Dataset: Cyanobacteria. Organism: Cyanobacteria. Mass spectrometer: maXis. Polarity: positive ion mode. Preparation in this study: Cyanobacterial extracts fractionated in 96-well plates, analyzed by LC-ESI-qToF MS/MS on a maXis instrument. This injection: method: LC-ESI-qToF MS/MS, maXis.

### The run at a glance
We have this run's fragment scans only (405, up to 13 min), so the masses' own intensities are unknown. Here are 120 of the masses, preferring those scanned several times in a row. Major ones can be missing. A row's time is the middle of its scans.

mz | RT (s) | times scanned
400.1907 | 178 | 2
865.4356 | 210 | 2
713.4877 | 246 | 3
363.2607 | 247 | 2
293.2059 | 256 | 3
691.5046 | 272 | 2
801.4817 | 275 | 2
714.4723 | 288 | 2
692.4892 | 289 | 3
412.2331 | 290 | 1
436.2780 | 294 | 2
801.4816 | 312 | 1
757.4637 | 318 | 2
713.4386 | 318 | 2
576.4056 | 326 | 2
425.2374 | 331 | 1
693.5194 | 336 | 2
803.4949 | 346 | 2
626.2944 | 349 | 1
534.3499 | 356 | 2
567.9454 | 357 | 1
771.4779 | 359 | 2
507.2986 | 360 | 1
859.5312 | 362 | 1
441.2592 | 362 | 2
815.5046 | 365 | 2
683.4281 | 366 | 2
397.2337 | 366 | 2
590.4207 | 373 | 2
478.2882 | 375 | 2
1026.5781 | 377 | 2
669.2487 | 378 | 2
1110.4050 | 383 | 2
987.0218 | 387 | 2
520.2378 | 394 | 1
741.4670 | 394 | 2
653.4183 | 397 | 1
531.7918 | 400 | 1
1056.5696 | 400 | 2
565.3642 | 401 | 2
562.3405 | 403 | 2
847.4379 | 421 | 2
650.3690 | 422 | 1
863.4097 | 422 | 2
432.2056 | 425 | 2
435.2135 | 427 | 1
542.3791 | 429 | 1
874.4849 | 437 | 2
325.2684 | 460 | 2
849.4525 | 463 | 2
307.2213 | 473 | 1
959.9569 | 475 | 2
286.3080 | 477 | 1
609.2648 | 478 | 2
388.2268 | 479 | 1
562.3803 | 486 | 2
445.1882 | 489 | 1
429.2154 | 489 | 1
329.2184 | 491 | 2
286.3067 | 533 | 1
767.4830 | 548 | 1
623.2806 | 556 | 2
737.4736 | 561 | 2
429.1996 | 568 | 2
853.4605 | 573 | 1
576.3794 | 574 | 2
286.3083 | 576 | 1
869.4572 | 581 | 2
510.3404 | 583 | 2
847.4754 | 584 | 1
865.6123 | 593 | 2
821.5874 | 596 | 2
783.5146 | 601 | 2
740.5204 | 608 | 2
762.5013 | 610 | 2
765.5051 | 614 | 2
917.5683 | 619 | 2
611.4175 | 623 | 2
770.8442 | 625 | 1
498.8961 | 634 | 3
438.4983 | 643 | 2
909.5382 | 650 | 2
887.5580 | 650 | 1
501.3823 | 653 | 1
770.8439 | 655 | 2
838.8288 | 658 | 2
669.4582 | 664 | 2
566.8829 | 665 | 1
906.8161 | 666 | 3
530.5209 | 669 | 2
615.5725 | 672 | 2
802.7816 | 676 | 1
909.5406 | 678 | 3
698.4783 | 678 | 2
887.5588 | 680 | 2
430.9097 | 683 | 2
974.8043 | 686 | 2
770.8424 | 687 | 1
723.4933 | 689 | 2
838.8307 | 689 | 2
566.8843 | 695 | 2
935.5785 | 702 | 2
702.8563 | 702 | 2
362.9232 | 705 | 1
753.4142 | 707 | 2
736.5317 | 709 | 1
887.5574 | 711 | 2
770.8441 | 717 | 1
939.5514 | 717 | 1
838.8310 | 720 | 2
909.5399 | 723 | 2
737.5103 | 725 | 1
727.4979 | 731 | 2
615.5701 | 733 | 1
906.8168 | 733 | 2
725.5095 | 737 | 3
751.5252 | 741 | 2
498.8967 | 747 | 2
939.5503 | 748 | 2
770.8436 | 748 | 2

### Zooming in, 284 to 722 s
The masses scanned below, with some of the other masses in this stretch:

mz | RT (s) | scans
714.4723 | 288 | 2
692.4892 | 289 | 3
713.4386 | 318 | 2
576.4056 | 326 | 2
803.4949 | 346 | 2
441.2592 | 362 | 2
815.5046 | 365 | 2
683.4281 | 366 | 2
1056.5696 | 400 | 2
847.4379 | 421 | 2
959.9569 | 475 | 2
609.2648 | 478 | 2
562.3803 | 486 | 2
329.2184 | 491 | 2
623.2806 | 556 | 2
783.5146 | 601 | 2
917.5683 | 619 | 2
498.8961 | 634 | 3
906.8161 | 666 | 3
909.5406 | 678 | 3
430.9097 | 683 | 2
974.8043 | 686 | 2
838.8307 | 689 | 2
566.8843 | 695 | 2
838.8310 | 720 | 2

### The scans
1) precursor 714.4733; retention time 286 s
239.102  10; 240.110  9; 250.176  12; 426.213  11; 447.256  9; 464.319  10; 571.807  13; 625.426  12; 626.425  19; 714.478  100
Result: Ion C37H65N5NaO7+, likely [M+Na]+ of C37H65N5O7; structure open. Another ion of the same compound would help confirm this.
Peak formulas, by exact mass: 426.213 C20H29N5NaO4+ | 714.478 C37H65N5NaO7+ precursor

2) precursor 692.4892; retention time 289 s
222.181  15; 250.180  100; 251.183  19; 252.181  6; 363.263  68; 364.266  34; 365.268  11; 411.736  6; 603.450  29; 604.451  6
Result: Comes out with scan 1, and the two masses fit one molecule, C37H65N5O7, as [M+Na]+ there and [M+H]+ here. That would make the ion C37H66N5O7+.
Peak formulas, by exact mass: 222.181 C9H24N3O3+ | 250.180 C15H24NO2+ | 603.450 C34H59N4O5+
Candidates for C37H65N5O7 [M+H]+, with the chance of each: 0.22 C#CCCCCC(C)C(=O)N(C)C(C(=O)N(C)C(C(=O)NC(C(=O)N(C)C(C(=O)NC(C)C(=O)O)C(C)CC)C(C)CC)C(C)C)C(C)C (in silico) | 0.78 something else

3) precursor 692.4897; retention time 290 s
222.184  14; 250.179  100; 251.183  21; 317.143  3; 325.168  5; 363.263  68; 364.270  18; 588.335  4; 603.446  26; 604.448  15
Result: Elutes with scan 1, and together they fit one molecule, C37H65N5O7, as [M+Na]+ there and [M+H]+ here. The ion is then C37H66N5O7+.
Peak formulas, by exact mass: 222.184 C14H24NO+ | 250.179 C15H24NO2+ | 603.446 C34H59N4O5+ | 604.448 C33H58N5O5+
Candidates for C37H65N5O7 [M+H]+, with the chance of each: 0.22 C#CCCCCC(C)C(=O)N(C)C(C(=O)N(C)C(C(=O)NC(C(=O)N(C)C(C(=O)NC(C)C(=O)O)C(C)CC)C(C)CC)C(C)C)C(C)C (in silico) | 0.78 something else

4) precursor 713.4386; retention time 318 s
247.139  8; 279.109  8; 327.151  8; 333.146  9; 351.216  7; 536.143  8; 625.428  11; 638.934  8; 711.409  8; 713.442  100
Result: Ion formula probably C36H66NaO12+. Another ion of the same compound would help confirm this.

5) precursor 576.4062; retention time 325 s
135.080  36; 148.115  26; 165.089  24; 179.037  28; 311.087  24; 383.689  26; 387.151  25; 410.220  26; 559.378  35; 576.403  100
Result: Ion formula probably C30H58NO9+. This scan alone may not settle the call. Much of the strong signal is not assigned to this ion.

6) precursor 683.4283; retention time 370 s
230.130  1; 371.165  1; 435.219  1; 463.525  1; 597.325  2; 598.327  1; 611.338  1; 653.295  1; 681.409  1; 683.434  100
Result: Ion formula probably C35H64NaO11+. Another ion of the same compound would help confirm this.

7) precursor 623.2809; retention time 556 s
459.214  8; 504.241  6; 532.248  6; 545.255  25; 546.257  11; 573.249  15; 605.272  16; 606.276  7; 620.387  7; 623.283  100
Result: Ion C36H39N4O6+, likely [M+H]+ of C36H38N4O6; structure open. This scan alone may not settle the call.
Peak formulas, by exact mass: 504.241 C30H34NO6+ | 545.255 C34H33N4O3+ | 573.249 C35H33N4O4+ | 605.272 C36H37N4O5+ | 623.283 C36H39N4O6+ precursor

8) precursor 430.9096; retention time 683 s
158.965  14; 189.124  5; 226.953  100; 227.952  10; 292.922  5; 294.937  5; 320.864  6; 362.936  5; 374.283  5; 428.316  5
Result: Likely salt cluster ion.

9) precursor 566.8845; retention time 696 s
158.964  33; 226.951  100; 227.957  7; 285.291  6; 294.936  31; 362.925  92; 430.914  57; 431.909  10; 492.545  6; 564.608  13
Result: Likely salt cluster ion.

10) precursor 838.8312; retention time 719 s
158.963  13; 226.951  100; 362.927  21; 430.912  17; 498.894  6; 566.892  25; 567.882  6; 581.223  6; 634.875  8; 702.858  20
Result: Reads as salt cluster ion (C12H8O20F6Na11+). This scan alone may not settle the call.

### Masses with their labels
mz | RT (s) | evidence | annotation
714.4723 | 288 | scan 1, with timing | probably [M+Na]+ of the molecule that gives 692.4892 (C37H65N5O7)
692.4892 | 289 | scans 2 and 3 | probably C37H65N5O7 [M+H]+
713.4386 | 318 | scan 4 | tentatively C36H66NaO12+
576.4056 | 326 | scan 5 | tentatively C30H58NO9+ (the spectrum may be mixed)
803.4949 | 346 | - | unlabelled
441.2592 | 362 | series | likely an ethoxylated polymer, one of a series with steps of C2H4O
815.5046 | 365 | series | likely an ethoxylated polymer, one of a series with steps of C2H4O
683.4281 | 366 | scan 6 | tentatively C35H64NaO11+, in a PEG-type series, so probably a contaminant
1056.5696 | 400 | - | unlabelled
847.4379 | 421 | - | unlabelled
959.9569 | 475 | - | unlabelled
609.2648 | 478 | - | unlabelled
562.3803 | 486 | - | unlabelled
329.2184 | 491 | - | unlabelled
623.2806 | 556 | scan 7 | probably C36H38N4O6 [M+H]+
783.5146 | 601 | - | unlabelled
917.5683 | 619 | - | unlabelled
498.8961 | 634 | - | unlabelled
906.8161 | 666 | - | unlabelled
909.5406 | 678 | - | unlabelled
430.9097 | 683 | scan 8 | probably a salt cluster ion
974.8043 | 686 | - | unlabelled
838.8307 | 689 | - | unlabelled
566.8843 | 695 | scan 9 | probably a salt cluster ion
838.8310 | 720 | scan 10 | probably a salt cluster ion

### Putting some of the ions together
- At 289 s, 2 masses probably come from one molecule, C37H65N5O7: 692.4892 [M+H]+ and 714.4723 [M+Na]+.